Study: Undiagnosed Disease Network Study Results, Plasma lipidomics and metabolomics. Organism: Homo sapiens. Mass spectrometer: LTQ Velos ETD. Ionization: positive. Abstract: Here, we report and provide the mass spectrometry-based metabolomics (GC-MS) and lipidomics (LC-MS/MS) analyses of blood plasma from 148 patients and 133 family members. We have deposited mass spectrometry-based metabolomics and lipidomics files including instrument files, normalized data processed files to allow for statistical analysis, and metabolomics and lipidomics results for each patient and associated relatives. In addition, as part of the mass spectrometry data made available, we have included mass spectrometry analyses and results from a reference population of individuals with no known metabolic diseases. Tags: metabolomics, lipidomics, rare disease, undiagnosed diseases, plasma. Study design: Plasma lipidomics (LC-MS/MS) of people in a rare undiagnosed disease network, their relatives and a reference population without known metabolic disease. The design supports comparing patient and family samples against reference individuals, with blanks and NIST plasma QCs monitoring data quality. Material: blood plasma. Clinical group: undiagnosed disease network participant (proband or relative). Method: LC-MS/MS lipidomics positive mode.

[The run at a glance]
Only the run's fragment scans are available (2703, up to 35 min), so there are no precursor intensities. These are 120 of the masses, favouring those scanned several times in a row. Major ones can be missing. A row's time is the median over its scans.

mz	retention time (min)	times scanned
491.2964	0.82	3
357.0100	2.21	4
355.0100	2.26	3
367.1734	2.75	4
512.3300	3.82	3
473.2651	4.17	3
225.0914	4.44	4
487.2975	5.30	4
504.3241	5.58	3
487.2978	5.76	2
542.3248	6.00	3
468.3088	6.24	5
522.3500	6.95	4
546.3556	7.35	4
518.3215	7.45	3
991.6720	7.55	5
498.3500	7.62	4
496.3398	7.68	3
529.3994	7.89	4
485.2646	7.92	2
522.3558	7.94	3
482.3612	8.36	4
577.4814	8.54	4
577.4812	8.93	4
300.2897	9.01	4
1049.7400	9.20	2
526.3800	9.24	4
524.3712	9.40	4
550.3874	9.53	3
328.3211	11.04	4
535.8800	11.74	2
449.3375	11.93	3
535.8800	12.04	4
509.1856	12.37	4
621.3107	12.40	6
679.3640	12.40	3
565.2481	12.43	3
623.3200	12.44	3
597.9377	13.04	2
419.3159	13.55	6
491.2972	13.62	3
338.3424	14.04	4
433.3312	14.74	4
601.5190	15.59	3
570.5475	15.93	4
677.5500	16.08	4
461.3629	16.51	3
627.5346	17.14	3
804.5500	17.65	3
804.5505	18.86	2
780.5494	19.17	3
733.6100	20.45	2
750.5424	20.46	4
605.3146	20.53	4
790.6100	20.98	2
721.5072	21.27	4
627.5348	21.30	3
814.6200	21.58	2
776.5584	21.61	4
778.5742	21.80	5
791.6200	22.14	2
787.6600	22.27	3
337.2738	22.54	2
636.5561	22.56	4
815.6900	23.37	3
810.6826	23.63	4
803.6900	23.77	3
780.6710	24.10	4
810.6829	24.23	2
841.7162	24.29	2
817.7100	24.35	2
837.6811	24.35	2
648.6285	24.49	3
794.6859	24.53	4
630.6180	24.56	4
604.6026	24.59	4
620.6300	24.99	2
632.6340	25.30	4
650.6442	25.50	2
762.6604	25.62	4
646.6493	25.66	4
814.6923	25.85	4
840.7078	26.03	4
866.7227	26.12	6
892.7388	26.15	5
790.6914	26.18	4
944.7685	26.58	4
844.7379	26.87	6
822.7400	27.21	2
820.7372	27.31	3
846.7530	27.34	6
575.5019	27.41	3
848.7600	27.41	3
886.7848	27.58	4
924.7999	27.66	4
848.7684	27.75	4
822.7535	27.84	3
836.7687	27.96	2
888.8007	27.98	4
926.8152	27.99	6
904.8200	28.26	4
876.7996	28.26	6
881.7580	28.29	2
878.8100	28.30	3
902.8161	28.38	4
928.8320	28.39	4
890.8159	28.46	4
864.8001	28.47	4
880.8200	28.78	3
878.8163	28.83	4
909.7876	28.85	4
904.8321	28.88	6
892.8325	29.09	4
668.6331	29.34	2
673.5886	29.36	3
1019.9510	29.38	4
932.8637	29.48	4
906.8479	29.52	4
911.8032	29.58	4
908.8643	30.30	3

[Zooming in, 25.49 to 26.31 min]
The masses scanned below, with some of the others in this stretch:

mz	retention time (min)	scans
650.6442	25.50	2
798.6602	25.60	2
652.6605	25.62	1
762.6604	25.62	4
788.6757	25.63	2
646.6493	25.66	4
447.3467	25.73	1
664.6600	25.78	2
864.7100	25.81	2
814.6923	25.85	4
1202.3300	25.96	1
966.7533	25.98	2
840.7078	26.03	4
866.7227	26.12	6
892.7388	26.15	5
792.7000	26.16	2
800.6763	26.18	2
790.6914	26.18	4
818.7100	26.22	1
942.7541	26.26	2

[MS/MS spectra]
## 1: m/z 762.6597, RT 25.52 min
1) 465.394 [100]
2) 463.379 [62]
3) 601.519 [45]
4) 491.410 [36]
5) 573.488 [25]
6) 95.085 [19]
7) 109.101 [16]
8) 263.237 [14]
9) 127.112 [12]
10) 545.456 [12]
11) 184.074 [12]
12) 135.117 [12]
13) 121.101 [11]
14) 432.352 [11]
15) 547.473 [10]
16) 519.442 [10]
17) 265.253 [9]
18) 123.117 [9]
Level 3: TG 44:3 | C47H84O6 | [M+NH4]+.
Peak assignments:
- 95.085 C7H11+
- 109.101 C8H13+
- 121.101 C9H13+
- 123.117 C9H15+
- 127.112 C8H15O+
- 135.117 C10H15+
- 263.237 C18H31O+
- 265.253 C18H33O+
- 463.379 C29H51O4+
- 465.394 C29H53O4+
- 491.410 C31H55O4+
- 519.442 C33H59O4+
- 545.456 C35H61O4+
- 547.473 C35H63O4+
- 573.488 C37H65O4+
- 601.519 C39H69O4+

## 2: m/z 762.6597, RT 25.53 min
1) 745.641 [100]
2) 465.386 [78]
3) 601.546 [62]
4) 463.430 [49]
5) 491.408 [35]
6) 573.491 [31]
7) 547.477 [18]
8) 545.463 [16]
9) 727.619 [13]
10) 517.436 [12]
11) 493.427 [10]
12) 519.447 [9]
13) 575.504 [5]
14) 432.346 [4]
Ion formula probably C47H88NO6+.

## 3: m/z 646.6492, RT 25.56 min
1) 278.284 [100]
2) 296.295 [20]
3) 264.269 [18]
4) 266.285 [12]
Composition C43H84NO2+; not identified further. (p = 0.99).
Peak assignments:
- 264.269 C18H34N+
- 266.285 C18H36N+
- 278.284 C19H36N+
- 296.295 C19H38NO+

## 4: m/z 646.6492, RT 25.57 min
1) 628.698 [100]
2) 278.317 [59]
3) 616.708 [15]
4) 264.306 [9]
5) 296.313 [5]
Composition C43H84NO2+; not identified further. This scan alone may not settle the call. Some main peaks are unassigned, so the spectrum may be mixed.

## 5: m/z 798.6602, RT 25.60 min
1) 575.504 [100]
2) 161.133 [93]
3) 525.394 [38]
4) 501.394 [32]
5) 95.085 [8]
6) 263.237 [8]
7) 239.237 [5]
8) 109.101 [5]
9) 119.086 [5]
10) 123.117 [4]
Ion formula probably C50H88NO6+.
Peak assignments:
- 95.085 C7H11+
- 109.101 C8H13+
- 119.086 C9H11+
- 123.117 C9H15+
- 161.133 C12H17+
- 239.237 C16H31O+
- 263.237 C18H31O+
- 501.394 C32H53O4+
- 525.394 C34H53O4+
- 575.504 C37H67O4+

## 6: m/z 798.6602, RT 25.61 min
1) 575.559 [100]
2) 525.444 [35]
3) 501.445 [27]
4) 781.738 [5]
Composition C50H88NO6+; not identified further. This scan alone may not settle the call.

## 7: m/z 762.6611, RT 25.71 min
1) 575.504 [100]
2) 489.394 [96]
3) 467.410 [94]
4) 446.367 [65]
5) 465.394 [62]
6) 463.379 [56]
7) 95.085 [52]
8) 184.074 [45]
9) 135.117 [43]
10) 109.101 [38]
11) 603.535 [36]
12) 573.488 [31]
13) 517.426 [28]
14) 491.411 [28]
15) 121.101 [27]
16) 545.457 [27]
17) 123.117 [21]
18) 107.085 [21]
triacylglycerol; TG 44:3; C47H84O6; [M+NH4]+.
Peak assignments:
- 95.085 C7H11+
- 107.085 C8H11+
- 109.101 C8H13+
- 121.101 C9H13+
- 123.117 C9H15+
- 135.117 C10H15+
- 463.379 C29H51O4+
- 465.394 C29H53O4+
- 467.410 C29H55O4+
- 489.394 C31H53O4+
- 491.411 C31H55O4+
- 517.426 C33H57O4+
- 545.457 C35H61O4+
- 573.488 C37H65O4+
- 575.504 C37H67O4+
- 603.535 C39H71O4+

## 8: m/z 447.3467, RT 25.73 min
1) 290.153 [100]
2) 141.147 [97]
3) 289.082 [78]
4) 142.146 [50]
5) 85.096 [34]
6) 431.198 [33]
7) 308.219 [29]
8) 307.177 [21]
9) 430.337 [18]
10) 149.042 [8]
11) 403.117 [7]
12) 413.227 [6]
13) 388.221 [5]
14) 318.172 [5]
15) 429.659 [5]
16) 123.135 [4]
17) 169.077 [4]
Ion formula probably C28H47O4+. This scan alone may not settle the call. Some main peaks are unassigned, so the spectrum may be mixed.

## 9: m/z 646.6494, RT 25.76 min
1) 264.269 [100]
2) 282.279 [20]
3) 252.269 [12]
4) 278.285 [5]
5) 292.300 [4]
Fragments are those of a ceramide. Mass fits Cer 18:1;O2/25:0, C43H85NO3, as [M+H-H2O]+.
Peak assignments:
- 252.269 C17H34N+
- 264.269 C18H34N+
- 278.285 C19H36N+
- 282.279 C18H36NO+
- 292.300 C20H38N+

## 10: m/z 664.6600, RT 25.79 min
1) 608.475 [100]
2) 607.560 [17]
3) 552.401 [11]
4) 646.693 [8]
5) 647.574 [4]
Ion formula probably C43H86NO3+. This scan alone may not settle the call. Some main peaks are unassigned, so the spectrum may be mixed.

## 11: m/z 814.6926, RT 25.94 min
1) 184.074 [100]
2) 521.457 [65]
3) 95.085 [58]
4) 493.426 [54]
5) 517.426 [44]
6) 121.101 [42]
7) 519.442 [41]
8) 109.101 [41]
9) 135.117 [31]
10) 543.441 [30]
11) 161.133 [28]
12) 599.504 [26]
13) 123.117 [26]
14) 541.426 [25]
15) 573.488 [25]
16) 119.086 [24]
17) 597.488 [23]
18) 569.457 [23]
triacylglycerol; TG 48:5; C51H88O6; [M+NH4]+.
Peak assignments:
- 95.085 C7H11+
- 109.101 C8H13+
- 119.086 C9H11+
- 121.101 C9H13+
- 123.117 C9H15+
- 135.117 C10H15+
- 161.133 C12H17+
- 493.426 C31H57O4+
- 517.426 C33H57O4+
- 519.442 C33H59O4+
- 521.457 C33H61O4+
- 541.426 C35H57O4+
- 543.441 C35H59O4+
- 569.457 C37H61O4+
- 573.488 C37H65O4+
- 597.488 C39H65O4+
- 599.504 C39H67O4+

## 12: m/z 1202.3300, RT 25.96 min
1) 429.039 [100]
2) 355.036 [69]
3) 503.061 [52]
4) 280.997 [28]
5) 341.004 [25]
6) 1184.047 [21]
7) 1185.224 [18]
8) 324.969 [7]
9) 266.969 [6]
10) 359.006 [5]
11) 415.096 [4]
Likely siloxane background ion. This scan alone may not settle the call. (p = 0.92)

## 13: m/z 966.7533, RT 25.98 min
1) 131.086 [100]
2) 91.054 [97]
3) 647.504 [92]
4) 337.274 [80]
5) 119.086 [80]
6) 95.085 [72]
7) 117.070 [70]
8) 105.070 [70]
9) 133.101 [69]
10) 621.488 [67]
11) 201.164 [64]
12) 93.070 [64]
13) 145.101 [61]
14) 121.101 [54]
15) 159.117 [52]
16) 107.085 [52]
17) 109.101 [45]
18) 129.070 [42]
triacylglycerol; TG 60:13; C63H96O6; [M+NH4]+.
Peak assignments:
- 91.054 C7H7+
- 93.070 C7H9+
- 95.085 C7H11+
- 105.070 C8H9+
- 107.085 C8H11+
- 109.101 C8H13+
- 117.070 C9H9+
- 119.086 C9H11+
- 121.101 C9H13+
- 129.070 C10H9+
- 131.086 C10H11+
- 133.101 C10H13+
- 145.101 C11H13+
- 159.117 C12H15+
- 201.164 C15H21+
- 337.274 C21H37O3+
- 621.488 C41H65O4+
- 647.504 C43H67O4+

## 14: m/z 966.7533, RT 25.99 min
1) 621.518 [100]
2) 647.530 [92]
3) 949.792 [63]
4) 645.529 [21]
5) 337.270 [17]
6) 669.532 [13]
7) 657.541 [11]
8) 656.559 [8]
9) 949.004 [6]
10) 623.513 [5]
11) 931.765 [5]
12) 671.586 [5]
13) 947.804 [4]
Ion formula probably C63H100NO6+. This scan alone may not settle the call.

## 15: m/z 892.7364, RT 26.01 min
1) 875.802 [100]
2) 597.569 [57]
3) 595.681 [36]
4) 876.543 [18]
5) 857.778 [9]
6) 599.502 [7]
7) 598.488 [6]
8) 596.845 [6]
Ion formula probably C57H98NO6+. This scan alone may not settle the call. Some main peaks are unassigned, so the spectrum may be mixed.

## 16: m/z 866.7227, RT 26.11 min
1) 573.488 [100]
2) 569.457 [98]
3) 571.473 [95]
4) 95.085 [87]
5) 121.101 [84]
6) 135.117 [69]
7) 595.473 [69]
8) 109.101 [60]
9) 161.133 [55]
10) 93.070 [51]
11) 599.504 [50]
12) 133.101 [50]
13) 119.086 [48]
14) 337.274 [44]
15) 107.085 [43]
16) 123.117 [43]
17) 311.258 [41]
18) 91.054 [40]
Lipid: TG 52:7 (C55H92O6, [M+NH4]+).
Peak assignments:
- 91.054 C7H7+
- 93.070 C7H9+
- 95.085 C7H11+
- 107.085 C8H11+
- 109.101 C8H13+
- 119.086 C9H11+
- 121.101 C9H13+
- 123.117 C9H15+
- 133.101 C10H13+
- 135.117 C10H15+
- 161.133 C12H17+
- 311.258 C19H35O3+
- 337.274 C21H37O3+
- 569.457 C37H61O4+
- 571.473 C37H63O4+
- 573.488 C37H65O4+
- 595.473 C39H63O4+
- 599.504 C39H67O4+

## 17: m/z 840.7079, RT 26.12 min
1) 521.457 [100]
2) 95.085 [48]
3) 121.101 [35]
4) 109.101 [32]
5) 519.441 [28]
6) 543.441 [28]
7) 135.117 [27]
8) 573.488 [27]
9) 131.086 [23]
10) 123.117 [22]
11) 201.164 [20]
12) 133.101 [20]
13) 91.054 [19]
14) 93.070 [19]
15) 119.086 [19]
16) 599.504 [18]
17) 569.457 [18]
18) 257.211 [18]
Lipid: TG 50:6 (C53H90O6, [M+NH4]+).
Peak assignments:
- 91.054 C7H7+
- 93.070 C7H9+
- 95.085 C7H11+
- 109.101 C8H13+
- 119.086 C9H11+
- 121.101 C9H13+
- 123.117 C9H15+
- 131.086 C10H11+
- 133.101 C10H13+
- 135.117 C10H15+
- 201.164 C15H21+
- 257.211 C15H29O3+
- 519.441 C33H59O4+
- 521.457 C33H61O4+
- 543.441 C35H59O4+
- 569.457 C37H61O4+
- 573.488 C37H65O4+
- 599.504 C39H67O4+

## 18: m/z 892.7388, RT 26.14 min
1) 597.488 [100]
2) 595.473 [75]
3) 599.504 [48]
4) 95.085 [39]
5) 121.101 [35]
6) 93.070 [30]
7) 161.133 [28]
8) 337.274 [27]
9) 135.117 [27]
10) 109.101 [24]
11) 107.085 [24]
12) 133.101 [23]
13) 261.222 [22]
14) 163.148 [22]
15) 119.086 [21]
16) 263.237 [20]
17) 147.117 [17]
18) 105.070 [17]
Lipid: TG 54:8 (C57H94O6, [M+NH4]+).
Peak assignments:
- 93.070 C7H9+
- 95.085 C7H11+
- 105.070 C8H9+
- 107.085 C8H11+
- 109.101 C8H13+
- 119.086 C9H11+
- 121.101 C9H13+
- 133.101 C10H13+
- 135.117 C10H15+
- 147.117 C11H15+
- 161.133 C12H17+
- 163.148 C12H19+
- 261.222 C18H29O+
- 263.237 C18H31O+
- 337.274 C21H37O3+
- 595.473 C39H63O4+
- 597.488 C39H65O4+
- 599.504 C39H67O4+

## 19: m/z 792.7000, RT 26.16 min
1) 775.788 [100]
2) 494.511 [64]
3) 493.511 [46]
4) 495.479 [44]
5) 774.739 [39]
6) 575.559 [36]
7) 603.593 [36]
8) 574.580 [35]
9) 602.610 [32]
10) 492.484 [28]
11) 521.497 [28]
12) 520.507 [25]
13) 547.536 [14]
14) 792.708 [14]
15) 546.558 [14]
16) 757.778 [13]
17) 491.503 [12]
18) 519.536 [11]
Ion formula probably C49H92NO6+. What was isolated is the M+2 isotope of that ion.

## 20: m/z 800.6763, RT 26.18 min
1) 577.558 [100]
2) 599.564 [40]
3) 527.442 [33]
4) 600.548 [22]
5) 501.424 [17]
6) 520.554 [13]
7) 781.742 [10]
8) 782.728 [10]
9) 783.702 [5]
Ion formula probably C50H90NO6+. (p = 0.57).
Peak assignments:
- 600.548 C40H72O3+•

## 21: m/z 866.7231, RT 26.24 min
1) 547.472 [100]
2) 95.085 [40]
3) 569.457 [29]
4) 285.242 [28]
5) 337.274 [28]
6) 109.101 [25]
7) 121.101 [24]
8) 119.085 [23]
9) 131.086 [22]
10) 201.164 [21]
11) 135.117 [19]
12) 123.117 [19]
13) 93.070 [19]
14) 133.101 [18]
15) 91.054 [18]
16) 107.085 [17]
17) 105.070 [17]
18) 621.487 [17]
[M+NH4]+ of TG 52:7, C55H92O6 (rule-based lipid annotation).
Peak assignments:
- 91.054 C7H7+
- 93.070 C7H9+
- 95.085 C7H11+
- 105.070 C8H9+
- 107.085 C8H11+
- 109.101 C8H13+
- 119.085 C9H11+
- 121.101 C9H13+
- 123.117 C9H15+
- 131.086 C10H11+
- 133.101 C10H13+
- 135.117 C10H15+
- 201.164 C15H21+
- 285.242 C17H33O3+
- 337.274 C21H37O3+
- 547.472 C35H63O4+
- 569.457 C37H61O4+
- 621.487 C41H65O4+

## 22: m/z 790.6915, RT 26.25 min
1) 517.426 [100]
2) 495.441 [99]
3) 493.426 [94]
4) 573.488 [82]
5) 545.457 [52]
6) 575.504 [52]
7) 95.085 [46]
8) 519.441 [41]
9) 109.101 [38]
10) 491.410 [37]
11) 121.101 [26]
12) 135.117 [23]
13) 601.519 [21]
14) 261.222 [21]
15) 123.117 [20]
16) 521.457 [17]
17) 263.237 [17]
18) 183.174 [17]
[M+NH4]+ of TG 46:3, C49H88O6 (rule-based lipid annotation).
Peak assignments:
- 95.085 C7H11+
- 109.101 C8H13+
- 121.101 C9H13+
- 123.117 C9H15+
- 135.117 C10H15+
- 183.174 C12H23O+
- 261.222 C18H29O+
- 263.237 C18H31O+
- 491.410 C31H55O4+
- 493.426 C31H57O4+
- 495.441 C31H59O4+
- 517.426 C33H57O4+
- 519.441 C33H59O4+
- 521.457 C33H61O4+
- 545.457 C35H61O4+
- 573.488 C37H65O4+
- 575.504 C37H67O4+
- 601.519 C39H69O4+

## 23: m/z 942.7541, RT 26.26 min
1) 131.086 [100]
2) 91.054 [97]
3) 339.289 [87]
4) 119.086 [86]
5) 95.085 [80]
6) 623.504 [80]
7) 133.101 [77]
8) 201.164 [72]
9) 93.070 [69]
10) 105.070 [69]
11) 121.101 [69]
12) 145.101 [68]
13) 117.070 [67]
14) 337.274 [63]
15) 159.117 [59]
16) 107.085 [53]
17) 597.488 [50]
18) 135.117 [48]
Level 3: TG 58:11 | C61H96O6 | [M+NH4]+.
Peak assignments:
- 91.054 C7H7+
- 93.070 C7H9+
- 95.085 C7H11+
- 105.070 C8H9+
- 107.085 C8H11+
- 117.070 C9H9+
- 119.086 C9H11+
- 121.101 C9H13+
- 131.086 C10H11+
- 133.101 C10H13+
- 135.117 C10H15+
- 145.101 C11H13+
- 159.117 C12H15+
- 201.164 C15H21+
- 337.274 C21H37O3+
- 339.289 C21H39O3+
- 597.488 C39H65O4+
- 623.504 C41H67O4+

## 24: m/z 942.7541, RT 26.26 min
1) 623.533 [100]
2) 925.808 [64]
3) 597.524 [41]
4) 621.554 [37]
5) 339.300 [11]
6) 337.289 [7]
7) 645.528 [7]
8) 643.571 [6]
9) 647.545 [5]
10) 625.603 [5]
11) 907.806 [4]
Ion formula probably C61H100NO6+. This scan alone may not settle the call.

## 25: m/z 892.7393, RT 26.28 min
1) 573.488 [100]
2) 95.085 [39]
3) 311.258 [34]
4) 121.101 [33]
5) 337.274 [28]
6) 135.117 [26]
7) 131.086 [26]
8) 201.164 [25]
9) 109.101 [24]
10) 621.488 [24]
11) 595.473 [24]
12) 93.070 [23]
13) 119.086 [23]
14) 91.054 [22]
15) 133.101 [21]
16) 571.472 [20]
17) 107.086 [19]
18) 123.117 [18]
Lipid: TG 54:8 (C57H94O6, [M+NH4]+).
Peak assignments:
- 91.054 C7H7+
- 93.070 C7H9+
- 95.085 C7H11+
- 107.086 C8H11+
- 109.101 C8H13+
- 119.086 C9H11+
- 121.101 C9H13+
- 123.117 C9H15+
- 131.086 C10H11+
- 133.101 C10H13+
- 135.117 C10H15+
- 201.164 C15H21+
- 311.258 C19H35O3+
- 337.274 C21H37O3+
- 571.472 C37H63O4+
- 573.488 C37H65O4+
- 595.473 C39H63O4+
- 621.488 C41H65O4+

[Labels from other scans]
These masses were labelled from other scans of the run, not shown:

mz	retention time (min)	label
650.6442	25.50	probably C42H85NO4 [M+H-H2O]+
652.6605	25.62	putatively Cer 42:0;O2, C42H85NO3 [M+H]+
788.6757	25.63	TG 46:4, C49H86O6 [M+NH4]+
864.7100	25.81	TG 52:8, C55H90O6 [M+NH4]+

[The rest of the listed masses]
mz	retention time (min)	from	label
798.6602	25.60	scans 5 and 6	tentatively C50H88NO6+
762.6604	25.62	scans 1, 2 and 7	TG 44:3, C47H84O6 [M+NH4]+
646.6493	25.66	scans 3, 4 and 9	Cer 18:1;O2/25:0, C43H85NO3 [M+H-H2O]+
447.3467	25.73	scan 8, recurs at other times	tentatively C28H47O4+ (the spectrum may be mixed) (perhaps background, or a peak's tail)
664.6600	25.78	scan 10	tentatively C43H86NO3+ (the spectrum may be mixed)
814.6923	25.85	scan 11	TG 48:5, C51H88O6 [M+NH4]+
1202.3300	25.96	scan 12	probably a siloxane background ion
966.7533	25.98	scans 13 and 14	TG 60:13, C63H96O6 [M+NH4]+
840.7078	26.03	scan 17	TG 50:6, C53H90O6 [M+NH4]+
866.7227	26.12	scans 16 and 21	TG 52:7, C55H92O6 [M+NH4]+
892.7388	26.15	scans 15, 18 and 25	TG 54:8, C57H94O6 [M+NH4]+
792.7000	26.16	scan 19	perhaps an isotope peak of C49H92NO6+
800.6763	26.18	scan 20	tentatively C50H90NO6+
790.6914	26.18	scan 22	TG 46:3, C49H88O6 [M+NH4]+
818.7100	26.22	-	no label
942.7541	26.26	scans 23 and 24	TG 58:11, C61H96O6 [M+NH4]+